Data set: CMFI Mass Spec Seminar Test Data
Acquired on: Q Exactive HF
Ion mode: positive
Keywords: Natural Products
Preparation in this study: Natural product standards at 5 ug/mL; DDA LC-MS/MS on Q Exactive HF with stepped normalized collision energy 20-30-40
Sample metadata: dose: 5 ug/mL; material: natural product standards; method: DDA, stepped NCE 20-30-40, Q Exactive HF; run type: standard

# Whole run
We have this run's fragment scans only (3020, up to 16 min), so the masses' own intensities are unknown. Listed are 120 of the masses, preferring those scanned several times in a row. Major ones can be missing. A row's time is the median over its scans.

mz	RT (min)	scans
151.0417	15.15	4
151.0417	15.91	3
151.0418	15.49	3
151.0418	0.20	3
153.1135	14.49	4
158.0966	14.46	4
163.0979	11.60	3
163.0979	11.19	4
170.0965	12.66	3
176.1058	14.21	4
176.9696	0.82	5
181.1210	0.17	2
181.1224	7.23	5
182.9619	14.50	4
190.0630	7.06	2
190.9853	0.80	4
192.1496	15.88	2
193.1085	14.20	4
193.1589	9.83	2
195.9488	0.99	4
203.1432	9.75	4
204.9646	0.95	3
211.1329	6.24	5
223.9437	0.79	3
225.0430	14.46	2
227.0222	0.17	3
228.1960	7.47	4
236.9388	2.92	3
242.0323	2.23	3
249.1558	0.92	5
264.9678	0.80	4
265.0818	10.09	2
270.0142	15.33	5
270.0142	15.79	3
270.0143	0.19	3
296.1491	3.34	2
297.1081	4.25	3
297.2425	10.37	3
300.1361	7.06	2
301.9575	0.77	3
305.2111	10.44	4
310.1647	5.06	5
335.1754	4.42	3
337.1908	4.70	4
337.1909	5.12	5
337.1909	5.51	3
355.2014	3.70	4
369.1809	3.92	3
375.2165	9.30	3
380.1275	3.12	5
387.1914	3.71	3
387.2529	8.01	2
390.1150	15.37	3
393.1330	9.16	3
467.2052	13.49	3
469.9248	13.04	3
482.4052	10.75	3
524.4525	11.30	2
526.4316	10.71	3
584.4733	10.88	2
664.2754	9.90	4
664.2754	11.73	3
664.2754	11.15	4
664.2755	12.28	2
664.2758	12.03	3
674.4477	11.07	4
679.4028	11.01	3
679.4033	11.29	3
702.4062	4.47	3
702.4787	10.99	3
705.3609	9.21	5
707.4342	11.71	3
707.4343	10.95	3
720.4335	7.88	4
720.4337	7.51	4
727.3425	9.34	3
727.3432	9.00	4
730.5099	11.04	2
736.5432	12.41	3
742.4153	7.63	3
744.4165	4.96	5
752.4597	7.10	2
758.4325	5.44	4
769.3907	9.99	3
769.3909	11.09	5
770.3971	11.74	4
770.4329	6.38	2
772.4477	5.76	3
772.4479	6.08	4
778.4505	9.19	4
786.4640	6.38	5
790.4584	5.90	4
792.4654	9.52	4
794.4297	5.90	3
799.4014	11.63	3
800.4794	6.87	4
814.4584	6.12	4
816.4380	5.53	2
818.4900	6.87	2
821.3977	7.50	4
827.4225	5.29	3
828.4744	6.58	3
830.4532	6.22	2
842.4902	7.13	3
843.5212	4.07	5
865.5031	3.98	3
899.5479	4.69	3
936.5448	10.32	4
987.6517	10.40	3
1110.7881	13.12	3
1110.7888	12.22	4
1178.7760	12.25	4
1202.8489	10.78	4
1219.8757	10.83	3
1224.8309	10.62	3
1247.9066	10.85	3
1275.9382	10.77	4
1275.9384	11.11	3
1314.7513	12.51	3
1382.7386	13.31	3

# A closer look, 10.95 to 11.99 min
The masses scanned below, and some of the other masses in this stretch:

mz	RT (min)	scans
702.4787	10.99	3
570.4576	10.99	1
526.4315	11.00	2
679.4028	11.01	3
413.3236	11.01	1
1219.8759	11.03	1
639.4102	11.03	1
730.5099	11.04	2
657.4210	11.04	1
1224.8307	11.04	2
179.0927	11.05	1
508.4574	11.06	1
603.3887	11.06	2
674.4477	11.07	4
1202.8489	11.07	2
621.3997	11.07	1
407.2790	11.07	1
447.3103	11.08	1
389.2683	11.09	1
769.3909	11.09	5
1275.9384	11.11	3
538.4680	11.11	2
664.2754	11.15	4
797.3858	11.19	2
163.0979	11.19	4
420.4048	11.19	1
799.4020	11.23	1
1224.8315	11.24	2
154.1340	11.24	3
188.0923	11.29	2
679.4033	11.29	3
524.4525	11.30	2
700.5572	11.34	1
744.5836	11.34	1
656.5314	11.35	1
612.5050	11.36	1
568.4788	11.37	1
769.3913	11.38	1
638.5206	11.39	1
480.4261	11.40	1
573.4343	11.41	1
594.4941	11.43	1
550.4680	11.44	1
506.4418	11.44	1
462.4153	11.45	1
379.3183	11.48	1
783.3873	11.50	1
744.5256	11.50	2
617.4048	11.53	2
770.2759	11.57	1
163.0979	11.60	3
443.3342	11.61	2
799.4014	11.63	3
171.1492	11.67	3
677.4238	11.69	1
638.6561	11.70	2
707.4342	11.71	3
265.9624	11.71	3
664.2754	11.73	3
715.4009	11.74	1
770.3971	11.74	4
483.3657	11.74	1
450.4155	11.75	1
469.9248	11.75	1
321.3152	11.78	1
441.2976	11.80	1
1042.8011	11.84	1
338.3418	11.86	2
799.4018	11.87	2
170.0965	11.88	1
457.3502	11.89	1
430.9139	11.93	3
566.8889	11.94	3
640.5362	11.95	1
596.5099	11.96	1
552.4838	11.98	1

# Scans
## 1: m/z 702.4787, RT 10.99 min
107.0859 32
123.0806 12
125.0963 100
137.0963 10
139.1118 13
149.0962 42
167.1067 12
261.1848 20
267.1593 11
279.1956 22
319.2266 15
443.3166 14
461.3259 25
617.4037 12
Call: Likely formula C37H64O11 ([M+NH4]+, ion C37H68NO11+). Confidence 1.00. Likely class: Fatty Acyls.
Peak formulas, by exact mass:
  107.0859 C8H11+
  123.0806 C8H11O+
  125.0963 C8H13O+
  137.0963 C9H13O+
  139.1118 C9H15O+
  149.0962 C10H13O+
  167.1067 C10H15O2+
  261.1848 C17H25O2+
  267.1593 C15H23O4+
  279.1956 C17H27O3+
  319.2266 C20H31O3+
  617.4037 C36H57O8+
Chance of each structure for C37H64O11 [M+NH4]+:
  CCC1(C2OC(C3OC(O)(CO)C(C)CC3C)CC2C)CCC(C2(C)CCC3(CC(O)C(C)C(C(C)C(OC)C(C)C(=O)OC)O3)O2)O1: 0.12
  CCC1(C2OC(C3OC(CO)(OC)C(C)CC3C)CC2C)CCC(C2(C)CCC3(CC(O)C(C)C(C(C)C(OC)C(C)C(=O)O)O3)O2)O1: 0.04
  CCC1(C2CCC(CC)(C3OC(C4OC(O)(CO)C(C)CC4C)CC3C)O2)CCC2(CC(O)C(C)C(C(C)C(OC)C(C)C(=O)O)O2)O1: 0.03
  other: 0.81

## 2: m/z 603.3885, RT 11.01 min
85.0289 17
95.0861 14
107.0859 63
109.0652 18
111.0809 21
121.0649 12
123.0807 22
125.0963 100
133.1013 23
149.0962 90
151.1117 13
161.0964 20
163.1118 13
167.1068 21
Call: Tentative composition C35H55O8+. Confidence 0.78.
Peak formulas, by exact mass:
  85.0289 C4H5O2+
  95.0861 C7H11+
  107.0859 C8H11+
  109.0652 C7H9O+
  111.0809 C7H11O+
  121.0649 C8H9O+
  123.0807 C8H11O+
  125.0963 C8H13O+
  133.1013 C10H13+
  149.0962 C10H13O+
  151.1117 C10H15O+
  161.0964 C11H13O+
  163.1118 C11H15O+
  167.1068 C10H15O2+

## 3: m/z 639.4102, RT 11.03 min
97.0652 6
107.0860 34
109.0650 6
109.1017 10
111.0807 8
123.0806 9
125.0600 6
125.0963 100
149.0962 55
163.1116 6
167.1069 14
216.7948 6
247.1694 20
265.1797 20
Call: The ion is C35H59O10+. Confidence 0.99. Likely class: Fatty Acyls.
Peak formulas, by exact mass:
  97.0652 C6H9O+
  107.0860 C8H11+
  109.0650 C7H9O+
  109.1017 C8H13+
  111.0807 C7H11O+
  123.0806 C8H11O+
  125.0600 C7H9O2+
  125.0963 C8H13O+
  149.0962 C10H13O+
  163.1116 C11H15O+
  167.1069 C10H15O2+
  247.1694 C16H23O2+
  265.1797 C16H25O3+

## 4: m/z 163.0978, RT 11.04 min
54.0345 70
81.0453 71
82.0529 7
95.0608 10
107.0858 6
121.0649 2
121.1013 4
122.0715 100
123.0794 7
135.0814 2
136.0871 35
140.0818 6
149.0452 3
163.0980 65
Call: The ion is C8H11N4+. Confidence 1.00.
Peak formulas, by exact mass:
  54.0345 C3H4N+
  81.0453 C4H5N2+ (C4H6N2 lost)
  95.0608 C5H7N2+ (C3H4N2 lost)
  122.0715 C6H8N3+ (C2H3N lost)
  136.0871 C7H10N3+ (HCN lost)
  163.0980 C8H11N4+ (precursor)

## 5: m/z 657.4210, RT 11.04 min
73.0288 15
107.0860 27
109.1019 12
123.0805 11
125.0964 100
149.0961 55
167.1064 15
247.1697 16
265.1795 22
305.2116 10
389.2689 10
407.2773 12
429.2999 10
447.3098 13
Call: [M+H]+ of C35H60O11; a weak lead is Monensin B, COC(C(C)C(=O)O)C(C)C1OC2(CCC(C)(C3CCC(C)(C4OC(C5OC(O)(CO)C(C)CC5C)CC4C)O3)O2)CC(O)C1C or something close to it. Confidence 0.51. Likely class: Fatty Acyls.
Peak formulas, by exact mass:
  73.0288 C3H5O2+
  107.0860 C8H11+
  109.1019 C8H13+
  123.0805 C8H11O+
  125.0964 C8H13O+
  149.0961 C10H13O+
  167.1064 C10H15O2+
  247.1697 C16H23O2+
  265.1795 C16H25O3+
  305.2116 C19H29O3+
  389.2689 C24H37O4+
  447.3098 C27H43O5+
Chance of each structure for C35H60O11 [M+H]+:
  Monensin B, COC(C(C)C(=O)O)C(C)C1OC2(CCC(C)(C3CCC(C)(C4OC(C5OC(O)(CO)C(C)CC5C)CC4C)O3)O2)CC(O)C1C: 0.28
  CCC1(C2OC(C3OC(O)(CO)C(C)CC3C)CC2C)CCC(C2(C)CCC3(CC(O)C(C)C(C(C)C(O)C(C)C(=O)O)O3)O2)O1: 0.03
  other: 0.69

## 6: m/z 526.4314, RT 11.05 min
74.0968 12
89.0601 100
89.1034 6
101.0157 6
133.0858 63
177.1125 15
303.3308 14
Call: Likely formula C27H56O8 ([M+NH4]+, ion C27H60NO8+). Confidence 0.94. Likely class: Organooxygen compounds.
Chance of each structure for C27H56O8 [M+NH4]+:
  CCCCCCCCCCCCCOCCOCCOCCOCCOCCOCCOCCO: 0.19
  CCCCCCCCCCCC(C)OCCOCCOCCOCCOCCOCCOCCO (in silico): 0.10
  other: 0.71

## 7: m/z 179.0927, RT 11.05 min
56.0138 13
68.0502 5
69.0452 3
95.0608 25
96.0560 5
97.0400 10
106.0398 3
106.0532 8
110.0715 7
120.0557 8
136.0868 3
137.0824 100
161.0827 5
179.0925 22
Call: The ion is C8H11N4O+. Confidence 1.00.
Peak formulas, by exact mass:
  56.0138 C2H2NO+
  68.0502 C4H6N+
  95.0608 C5H7N2+ (C3H4N2O lost)
  96.0560 C4H6N3+ (C4H5NO lost)
  97.0400 C4H5N2O+ (C4H6N2 lost)
  110.0715 C5H8N3+ (C3H3NO lost)
  120.0557 C6H6N3+ (C2H5NO lost)
  137.0824 C6H9N4+ (C2H2O lost)
  161.0827 C8H9N4+ (H2O lost)
  179.0925 C8H11N4O+ (precursor)

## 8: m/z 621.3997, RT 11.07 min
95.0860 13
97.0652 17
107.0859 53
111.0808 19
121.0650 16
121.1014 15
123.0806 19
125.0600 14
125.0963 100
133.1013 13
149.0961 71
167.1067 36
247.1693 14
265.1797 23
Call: Appears at about the same time as scan 5, and the two masses fit one molecule, C35H60O11, as [M+H]+ there and [M+H-2H2O]+ here. So this ion is probably C35H57O9+.
Peak formulas, by exact mass:
  95.0860 C7H11+
  97.0652 C6H9O+
  107.0859 C8H11+
  111.0808 C7H11O+
  121.0650 C8H9O+
  121.1014 C9H13+
  123.0806 C8H11O+
  125.0600 C7H9O2+
  125.0963 C8H13O+
  133.1013 C10H13+
  149.0961 C10H13O+
  167.1067 C10H15O2+
  247.1693 C16H23O2+
  265.1797 C16H25O3+

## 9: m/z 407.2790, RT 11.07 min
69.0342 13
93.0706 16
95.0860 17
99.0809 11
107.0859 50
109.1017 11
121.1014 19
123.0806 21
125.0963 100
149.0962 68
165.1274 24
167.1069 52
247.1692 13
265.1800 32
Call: The ion is C24H39O5+. May be an in-source fragment. Confidence 0.99.
Peak formulas, by exact mass:
  69.0342 C4H5O+
  93.0706 C7H9+
  95.0860 C7H11+
  99.0809 C6H11O+
  107.0859 C8H11+
  109.1017 C8H13+
  121.1014 C9H13+
  123.0806 C8H11O+
  125.0963 C8H13O+
  149.0962 C10H13O+
  165.1274 C11H17O+
  167.1069 C10H15O2+
  247.1692 C16H23O2+
  265.1800 C16H25O3+

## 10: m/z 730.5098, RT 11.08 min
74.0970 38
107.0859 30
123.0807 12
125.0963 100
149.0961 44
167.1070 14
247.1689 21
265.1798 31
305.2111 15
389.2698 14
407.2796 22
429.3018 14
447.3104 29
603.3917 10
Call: The ion is C39H72NO11+. Confidence 0.95.
Peak formulas, by exact mass:
  107.0859 C8H11+
  123.0807 C8H11O+
  125.0963 C8H13O+
  149.0961 C10H13O+
  167.1070 C10H15O2+
  247.1689 C16H23O2+
  265.1798 C16H25O3+
  305.2111 C19H29O3+
  389.2698 C24H37O4+
  407.2796 C24H39O5+

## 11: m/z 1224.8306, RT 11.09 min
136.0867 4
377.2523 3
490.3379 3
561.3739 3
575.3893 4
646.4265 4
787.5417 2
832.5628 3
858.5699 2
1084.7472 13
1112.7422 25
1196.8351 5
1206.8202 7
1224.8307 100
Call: Likely formula C62H111N11O12 ([M+Na]+, ion C62H111N11NaO12+). Confidence 1.00.
Peak formulas, by exact mass:
  136.0867 C7H10N3+
  1196.8351 C61H111N11NaO11+ (CO lost)
  1206.8202 C62H109N11NaO11+ (H2O lost)
  1224.8307 C62H111N11NaO12+ (precursor)

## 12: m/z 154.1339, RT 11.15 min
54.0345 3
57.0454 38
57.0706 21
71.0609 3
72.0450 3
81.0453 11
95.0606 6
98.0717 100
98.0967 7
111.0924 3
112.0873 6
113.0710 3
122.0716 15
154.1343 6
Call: Likely formula C8H15N3 ([M+H]+, ion C8H16N3+). Confidence 0.93.
Peak formulas, by exact mass:
  57.0454 C2H5N2+ (C6H11N lost)
  57.0706 C4H9+ (C4H7N3 lost)
  81.0453 C4H5N2+ (C4H11N lost)
  95.0606 C5H7N2+ (C3H9N lost)
  98.0717 C4H8N3+ (C4H8 lost)
  98.0967 C6H12N+ (C2H4N2 lost)
  112.0873 C5H10N3+ (C3H6 lost)
  154.1343 C8H16N3+ (precursor)

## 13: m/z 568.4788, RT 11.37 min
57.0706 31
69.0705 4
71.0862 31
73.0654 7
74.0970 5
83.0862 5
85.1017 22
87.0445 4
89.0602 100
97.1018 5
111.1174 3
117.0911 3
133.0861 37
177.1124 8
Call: [M+NH4]+ of C30H62O8; a weak lead is CCCCCCCCCCCCCCCCOCCOCCOCCOCCOCCOCCOCCO or something close to it. Confidence 0.66. Likely class: Organooxygen compounds.
Peak formulas, by exact mass:
  57.0706 C4H9+
  71.0862 C5H11+
  73.0654 C4H9O+
  83.0862 C6H11+
  85.1017 C6H13+
  87.0445 C4H7O2+
  97.1018 C7H13+

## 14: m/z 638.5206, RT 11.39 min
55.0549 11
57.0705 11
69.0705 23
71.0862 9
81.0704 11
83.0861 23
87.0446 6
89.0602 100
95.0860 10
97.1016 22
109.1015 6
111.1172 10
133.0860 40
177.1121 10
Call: [M+NH4]+ of C34H68O9; a weak lead is CCCCCCCCC=CCCCCCCCCOCCOCCOCCOCCOCCOCCOCCOCCO or something close to it. Confidence 0.53. Likely class: Organooxygen compounds.
Peak formulas, by exact mass:
  55.0549 C4H7+
  57.0705 C4H9+
  69.0705 C5H9+
  71.0862 C5H11+
  81.0704 C6H9+
  83.0861 C6H11+
  87.0446 C4H7O2+
  95.0860 C7H11+
  97.1016 C7H13+
  109.1015 C8H13+
  111.1172 C8H15+

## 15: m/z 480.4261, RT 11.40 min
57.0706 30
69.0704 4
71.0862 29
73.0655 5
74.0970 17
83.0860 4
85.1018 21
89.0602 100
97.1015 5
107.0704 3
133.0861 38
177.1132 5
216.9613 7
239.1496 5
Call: [M+NH4]+ of C26H54O6; a weak lead is 2-[2-[2-[2-(2-hexadecoxyethoxy)ethoxy]ethoxy]ethoxy]ethanol, CCCCCCCCCCCCCCCCOCCOCCOCCOCCOCCO or something close to it. Confidence 0.59. Likely class: Organooxygen compounds.
Peak formulas, by exact mass:
  57.0706 C4H9+
  71.0862 C5H11+
  73.0655 C4H9O+
  85.1018 C6H13+
  97.1015 C7H13+
  239.1496 C10H23O6+

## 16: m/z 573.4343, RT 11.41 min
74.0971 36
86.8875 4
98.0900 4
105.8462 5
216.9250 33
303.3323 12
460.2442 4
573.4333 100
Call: Comes out with scan 13, and the two masses fit one molecule, C30H62O8, as [M+NH4]+ there and [M+Na]+ here. The ion is then C30H62NaO8+.

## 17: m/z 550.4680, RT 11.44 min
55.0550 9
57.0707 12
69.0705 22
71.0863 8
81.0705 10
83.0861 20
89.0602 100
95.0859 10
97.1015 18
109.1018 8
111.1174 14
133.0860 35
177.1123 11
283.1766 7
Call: [M+NH4]+ of C30H60O7; a weak lead is CCCCCCCCC=CCCCCCCCCOCCOCCOCCOCCOCCOCCO or something close to it. Confidence 0.63. Likely class: Organooxygen compounds.
Peak formulas, by exact mass:
  55.0550 C4H7+
  57.0707 C4H9+
  69.0705 C5H9+
  71.0863 C5H11+
  81.0705 C6H9+
  83.0861 C6H11+
  95.0859 C7H11+
  97.1015 C7H13+
  109.1018 C8H13+
  111.1174 C8H15+

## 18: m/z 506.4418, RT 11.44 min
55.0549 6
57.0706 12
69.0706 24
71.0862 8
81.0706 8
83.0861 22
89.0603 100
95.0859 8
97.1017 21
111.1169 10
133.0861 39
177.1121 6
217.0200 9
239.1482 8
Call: [M+NH4]+ of C28H56O6; a weak lead is CCCCCCCCC=CCCCCCCCCOCCOCCOCCOCCOCCO or something close to it. Confidence 0.60. Likely class: Organooxygen compounds.
Peak formulas, by exact mass:
  55.0549 C4H7+
  57.0706 C4H9+
  69.0706 C5H9+
  71.0862 C5H11+
  81.0706 C6H9+
  83.0861 C6H11+
  95.0859 C7H11+
  97.1017 C7H13+
  111.1169 C8H15+
  239.1482 C10H23O6+

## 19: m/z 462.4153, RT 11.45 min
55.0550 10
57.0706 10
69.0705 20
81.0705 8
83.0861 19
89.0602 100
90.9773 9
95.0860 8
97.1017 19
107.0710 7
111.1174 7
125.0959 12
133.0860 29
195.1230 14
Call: [M+NH4]+ of C26H52O5; a weak lead is 2-[2-[2-(2-octadec-9-enoxyethoxy)ethoxy]ethoxy]ethanol, CCCCCCCCC=CCCCCCCCCOCCOCCOCCOCCO or something close to it. Confidence 0.62. Likely class: Organooxygen compounds.
Peak formulas, by exact mass:
  55.0550 C4H7+
  57.0706 C4H9+
  69.0705 C5H9+
  81.0705 C6H9+
  83.0861 C6H11+
  95.0860 C7H11+
  97.1017 C7H13+
  107.0710 C4H11O3+
  111.1174 C8H15+
  125.0959 C8H13O+
  195.1230 C8H19O5+

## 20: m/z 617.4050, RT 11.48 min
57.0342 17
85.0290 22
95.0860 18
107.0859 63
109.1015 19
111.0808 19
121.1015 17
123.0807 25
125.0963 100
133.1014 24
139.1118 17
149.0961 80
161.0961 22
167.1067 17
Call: Tentative composition C36H57O8+. Confidence 0.58.
Peak formulas, by exact mass:
  57.0342 C3H5O+
  85.0290 C4H5O2+
  95.0860 C7H11+
  107.0859 C8H11+
  109.1015 C8H13+
  111.0808 C7H11O+
  121.1015 C9H13+
  123.0807 C8H11O+
  125.0963 C8H13O+
  133.1014 C10H13+
  139.1118 C9H15O+
  149.0961 C10H13O+
  161.0961 C11H13O+
  167.1067 C10H15O2+

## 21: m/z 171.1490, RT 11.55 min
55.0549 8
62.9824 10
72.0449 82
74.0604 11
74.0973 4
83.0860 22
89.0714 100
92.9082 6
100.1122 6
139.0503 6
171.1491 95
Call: Likely formula C9H18N2O ([M+H]+, ion C9H19N2O+). Confidence 0.89.
Peak formulas, by exact mass:
  55.0549 C4H7+
  72.0449 C3H6NO+ (C6H13N lost)
  74.0604 C3H8NO+ (C6H11N lost)
  83.0860 C6H11+ (C3H8N2O lost)
  89.0714 C3H9N2O+ (C6H10 lost)
  100.1122 C6H14N+ (C3H5NO lost)
  171.1491 C9H19N2O+ (precursor)
Chance of each structure for C9H18N2O [M+H]+:
  3-Cyclohexyl-1,1-dimethylurea, CN(C)C(=O)NC1CCCCC1: 0.14
  other: 0.86

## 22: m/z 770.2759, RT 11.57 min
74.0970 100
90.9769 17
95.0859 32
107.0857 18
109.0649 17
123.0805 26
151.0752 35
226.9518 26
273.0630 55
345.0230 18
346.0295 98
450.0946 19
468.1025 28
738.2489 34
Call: Losses from the precursor: CH4O to 738.2489. Low-mass fragments fit 123.0805 C8H11O+, 109.0649 C7H9O+, 107.0857 C8H11+, 95.0859 C7H11+.

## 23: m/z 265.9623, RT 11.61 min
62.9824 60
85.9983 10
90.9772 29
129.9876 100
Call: Likely inorganic or metal-containing ion. Confidence 0.80.

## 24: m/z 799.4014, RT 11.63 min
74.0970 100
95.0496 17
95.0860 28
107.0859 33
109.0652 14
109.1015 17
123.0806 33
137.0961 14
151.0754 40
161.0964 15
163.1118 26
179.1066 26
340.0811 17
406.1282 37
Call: Tentative composition C42H59N2O13+. Confidence 0.61.
Peak formulas, by exact mass:
  74.0970 C4H12N+
  95.0496 C6H7O+
  95.0860 C7H11+
  107.0859 C8H11+
  109.0652 C7H9O+
  109.1015 C8H13+
  123.0806 C8H11O+
  137.0961 C9H13O+
  151.0754 C9H11O2+
  161.0964 C11H13O+
  163.1118 C11H15O+
  179.1066 C11H15O2+
  340.0811 C18H14NO6+
  406.1282 C23H20NO6+

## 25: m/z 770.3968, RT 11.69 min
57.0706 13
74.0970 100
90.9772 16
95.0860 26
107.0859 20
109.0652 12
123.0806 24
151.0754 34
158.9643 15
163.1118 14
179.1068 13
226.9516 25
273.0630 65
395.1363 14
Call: Low-mass fragments fit 163.1118 C11H15O+, 151.0754 C9H11O2+, 123.0806 C8H11O+, 109.0652 C7H9O+, 107.0859 C8H11+, 95.0860 C7H11+.

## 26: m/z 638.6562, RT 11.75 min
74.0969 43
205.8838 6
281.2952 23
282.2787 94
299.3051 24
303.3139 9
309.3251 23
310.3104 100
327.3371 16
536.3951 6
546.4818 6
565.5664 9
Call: Ranked ion formulas (unconfirmed): C40H84N3O2+, score 0.51. Assuming C40H84N3O2+: assigned ions: 565.5664 C36H73N2O2+, 327.3371 C20H43N2O+, 310.3104 C20H40NO+, 299.3051 C18H39N2O+, 282.2787 C18H36NO+, 281.2952 C18H37N2+, 74.0969 C4H12N+.

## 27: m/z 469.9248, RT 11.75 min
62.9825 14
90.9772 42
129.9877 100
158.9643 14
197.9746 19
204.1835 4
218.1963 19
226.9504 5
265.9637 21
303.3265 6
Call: Likely inorganic or metal-containing ion. Confidence 0.80.

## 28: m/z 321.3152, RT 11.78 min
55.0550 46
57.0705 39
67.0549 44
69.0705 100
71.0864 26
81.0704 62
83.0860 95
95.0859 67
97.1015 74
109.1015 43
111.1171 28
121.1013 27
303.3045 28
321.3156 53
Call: Likely formula C22H42O2 ([M+H-H2O]+, ion C22H41O+). Confidence 0.86. Likely class: Fatty Acyls.
Peak formulas, by exact mass:
  55.0550 C4H7+
  57.0705 C4H9+
  67.0549 C5H7+
  69.0705 C5H9+
  71.0864 C5H11+
  81.0704 C6H9+
  83.0860 C6H11+
  95.0859 C7H11+
  97.1015 C7H13+
  109.1015 C8H13+
  111.1171 C8H15+
  121.1013 C9H13+
  303.3045 C22H39+ (H2O lost)
  321.3156 C22H41O+ (precursor)

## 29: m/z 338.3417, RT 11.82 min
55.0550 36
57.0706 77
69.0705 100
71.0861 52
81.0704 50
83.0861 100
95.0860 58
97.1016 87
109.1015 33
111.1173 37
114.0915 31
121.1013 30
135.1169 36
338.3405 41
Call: Likely formula C22H43NO ([M+H]+, ion C22H44NO+). Confidence 0.94. Likely class: Fatty Acyls.
Peak formulas, by exact mass:
  55.0550 C4H7+
  57.0706 C4H9+
  69.0705 C5H9+
  71.0861 C5H11+
  81.0704 C6H9+
  83.0861 C6H11+
  95.0860 C7H11+
  97.1016 C7H13+
  109.1015 C8H13+
  111.1173 C8H15+
  114.0915 C6H12NO+
  121.1013 C9H13+
  135.1169 C10H15+
  338.3405 C22H44NO+ (precursor)

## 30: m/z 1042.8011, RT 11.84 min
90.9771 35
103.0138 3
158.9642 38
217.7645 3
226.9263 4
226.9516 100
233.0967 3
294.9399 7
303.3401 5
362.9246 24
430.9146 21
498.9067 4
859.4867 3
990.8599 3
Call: Likely salt cluster ion. Confidence 0.90.

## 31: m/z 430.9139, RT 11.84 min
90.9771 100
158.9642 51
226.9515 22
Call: Likely salt cluster ion. Confidence 0.84.

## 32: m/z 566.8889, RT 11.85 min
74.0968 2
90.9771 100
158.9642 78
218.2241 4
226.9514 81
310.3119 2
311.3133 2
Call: Likely salt cluster ion. Confidence 0.80.

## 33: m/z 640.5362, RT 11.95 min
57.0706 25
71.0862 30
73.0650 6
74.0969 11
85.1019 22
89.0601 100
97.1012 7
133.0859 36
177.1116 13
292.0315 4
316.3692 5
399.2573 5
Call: [M+NH4]+ of C34H70O9; a weak lead is CCCCCCCCCCCCCCCCCCOCCOCCOCCOCCOCCOCCOCCOCCO or something close to it. Confidence 0.61. Likely class: Organooxygen compounds.
Peak formulas, by exact mass:
  57.0706 C4H9+
  71.0862 C5H11+
  73.0650 C4H9O+
  85.1019 C6H13+
  97.1012 C7H13+

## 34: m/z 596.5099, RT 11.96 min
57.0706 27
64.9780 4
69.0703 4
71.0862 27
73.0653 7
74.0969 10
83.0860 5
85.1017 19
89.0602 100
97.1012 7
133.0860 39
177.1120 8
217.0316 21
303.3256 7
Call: Likely formula C32H66O8 ([M+NH4]+, ion C32H70NO8+). Confidence 0.84. Likely class: Organooxygen compounds.
Peak formulas, by exact mass:
  57.0706 C4H9+
  69.0703 C5H9+
  71.0862 C5H11+
  73.0653 C4H9O+
  83.0860 C6H11+
  85.1017 C6H13+
  97.1012 C7H13+
Chance of each structure for C32H66O8 [M+NH4]+:
  CCCCCCCCCCCCCCCCCCOCCOCCOCCOCCOCCOCCOCCO: 0.49
  other: 0.51

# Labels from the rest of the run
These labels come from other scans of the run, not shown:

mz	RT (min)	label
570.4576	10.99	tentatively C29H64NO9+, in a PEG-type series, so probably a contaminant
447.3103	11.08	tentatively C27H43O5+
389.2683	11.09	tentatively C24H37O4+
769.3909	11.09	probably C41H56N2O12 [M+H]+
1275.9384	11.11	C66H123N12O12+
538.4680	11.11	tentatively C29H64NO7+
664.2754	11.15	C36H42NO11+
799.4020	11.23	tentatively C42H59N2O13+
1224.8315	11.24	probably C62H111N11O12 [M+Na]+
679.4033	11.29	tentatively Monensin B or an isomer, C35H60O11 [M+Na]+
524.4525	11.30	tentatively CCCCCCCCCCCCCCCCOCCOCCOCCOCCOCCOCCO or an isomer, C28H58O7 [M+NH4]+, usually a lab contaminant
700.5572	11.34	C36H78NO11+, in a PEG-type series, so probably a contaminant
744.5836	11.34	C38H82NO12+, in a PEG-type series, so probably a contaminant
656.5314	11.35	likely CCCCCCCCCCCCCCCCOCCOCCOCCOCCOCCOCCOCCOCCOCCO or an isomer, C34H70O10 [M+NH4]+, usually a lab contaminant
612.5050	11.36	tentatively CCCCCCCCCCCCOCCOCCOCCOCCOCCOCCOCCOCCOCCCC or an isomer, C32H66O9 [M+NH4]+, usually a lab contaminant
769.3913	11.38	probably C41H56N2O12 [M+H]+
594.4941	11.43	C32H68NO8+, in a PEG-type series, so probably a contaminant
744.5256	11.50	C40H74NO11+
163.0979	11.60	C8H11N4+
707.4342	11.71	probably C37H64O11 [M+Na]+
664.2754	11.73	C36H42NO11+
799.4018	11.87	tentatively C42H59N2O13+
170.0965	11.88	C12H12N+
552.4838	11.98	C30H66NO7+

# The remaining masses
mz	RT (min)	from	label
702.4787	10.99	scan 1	probably C37H64O11 [M+NH4]+
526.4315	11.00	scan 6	probably C27H56O8 [M+NH4]+, in a PEG-type series, so probably a contaminant
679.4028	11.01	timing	probably [M+Na]+ of the molecule that gives 657.4210 (tentatively Monensin B or an isomer)
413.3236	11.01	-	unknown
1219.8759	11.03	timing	probably [M+NH4]+ of the molecule that gives 1224.8307 (C62H111N11O12)
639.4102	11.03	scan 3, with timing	probably [M+H-H2O]+ of the molecule that gives 657.4210 (tentatively Monensin B or an isomer)
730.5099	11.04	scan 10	C39H72NO11+
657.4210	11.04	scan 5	tentatively Monensin B or an isomer, C35H60O11 [M+H]+
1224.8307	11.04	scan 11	probably C62H111N11O12 [M+Na]+
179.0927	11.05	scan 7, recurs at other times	C8H11N4O+ (perhaps background, or a peak's tail)
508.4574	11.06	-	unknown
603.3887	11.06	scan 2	tentatively C35H55O8+
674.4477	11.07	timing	probably [M+NH4]+ of the molecule that gives 657.4210 (tentatively Monensin B or an isomer)
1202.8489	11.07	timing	probably [M+H]+ of the molecule that gives 1224.8307 (C62H111N11O12)
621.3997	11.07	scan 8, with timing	probably [M+H-2H2O]+ of the molecule that gives 657.4210 (tentatively Monensin B or an isomer)
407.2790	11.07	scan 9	C24H39O5+
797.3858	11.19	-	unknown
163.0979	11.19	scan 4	C8H11N4+
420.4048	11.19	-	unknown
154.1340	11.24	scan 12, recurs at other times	probably C8H15N3 [M+H]+ (perhaps background, or a peak's tail)
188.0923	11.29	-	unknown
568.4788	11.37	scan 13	tentatively CCCCCCCCCCCCCCCCOCCOCCOCCOCCOCCOCCOCCO or an isomer, C30H62O8 [M+NH4]+, usually a lab contaminant
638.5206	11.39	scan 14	tentatively CCCCCCCCC=CCCCCCCCCOCCOCCOCCOCCOCCOCCOCCOCCO or an isomer, C34H68O9 [M+NH4]+, usually a lab contaminant
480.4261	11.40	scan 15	tentatively 2-[2-[2-[2-(2-hexadecoxyethoxy)ethoxy]ethoxy]ethoxy]ethanol or an isomer, C26H54O6 [M+NH4]+, usually a lab contaminant
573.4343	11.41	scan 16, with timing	probably [M+Na]+ of the molecule that gives 568.4788 (tentatively CCCCCCCCCCCCCCCCOCCOCCOCCOCCOCCOCCOCCO or an isomer), usually a lab contaminant
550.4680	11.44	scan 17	tentatively CCCCCCCCC=CCCCCCCCCOCCOCCOCCOCCOCCOCCO or an isomer, C30H60O7 [M+NH4]+, usually a lab contaminant
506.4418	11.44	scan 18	tentatively CCCCCCCCC=CCCCCCCCCOCCOCCOCCOCCOCCO or an isomer, C28H56O6 [M+NH4]+, usually a lab contaminant
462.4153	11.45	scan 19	tentatively 2-[2-[2-(2-octadec-9-enoxyethoxy)ethoxy]ethoxy]ethanol or an isomer, C26H52O5 [M+NH4]+, usually a lab contaminant
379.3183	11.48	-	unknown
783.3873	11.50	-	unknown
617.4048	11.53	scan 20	tentatively C36H57O8+
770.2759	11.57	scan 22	unknown
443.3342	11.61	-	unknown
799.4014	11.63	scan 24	tentatively C42H59N2O13+
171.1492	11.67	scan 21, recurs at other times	probably C9H18N2O [M+H]+ (perhaps background, or a peak's tail)
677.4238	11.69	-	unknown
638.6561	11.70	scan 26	unknown
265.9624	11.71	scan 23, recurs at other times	probably an inorganic or metal-containing ion (perhaps background, or a peak's tail)
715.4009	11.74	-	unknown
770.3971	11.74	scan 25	unknown
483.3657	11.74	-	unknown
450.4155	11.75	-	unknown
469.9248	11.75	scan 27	probably an inorganic or metal-containing ion
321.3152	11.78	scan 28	probably C22H42O2 [M+H-H2O]+
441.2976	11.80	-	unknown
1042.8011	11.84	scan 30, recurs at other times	probably a salt cluster ion (perhaps background, or a peak's tail)
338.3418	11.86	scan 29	probably C22H43NO [M+H]+
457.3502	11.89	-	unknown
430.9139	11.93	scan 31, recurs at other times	probably a salt cluster ion (perhaps background, or a peak's tail)
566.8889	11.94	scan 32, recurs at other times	probably a salt cluster ion (perhaps background, or a peak's tail)
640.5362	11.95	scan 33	tentatively CCCCCCCCCCCCCCCCCCOCCOCCOCCOCCOCCOCCOCCOCCO or an isomer, C34H70O9 [M+NH4]+, usually a lab contaminant
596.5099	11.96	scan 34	probably C32H66O8 [M+NH4]+

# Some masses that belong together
- At 11.04 min, 5 masses probably come from one molecule, tentatively Monensin B or an isomer (C35H60O11): 657.4210 [M+H]+, 679.4028 [M+Na]+, 674.4477 [M+NH4]+, 639.4102 [M+H-H2O]+ and 621.3997 [M+H-2H2O]+.
- At 11.04 min, 3 masses probably come from one molecule, C62H111N11O12: 1224.8307 [M+Na]+, 1202.8489 [M+H]+ and 1219.8759 [M+NH4]+.
- At 11.37 min, 2 masses probably come from one molecule, tentatively CCCCCCCCCCCCCCCCOCCOCCOCCOCCOCCOCCOCCO or an isomer (C30H62O8), usually a lab contaminant: 568.4788 [M+NH4]+ and 573.4343 [M+Na]+.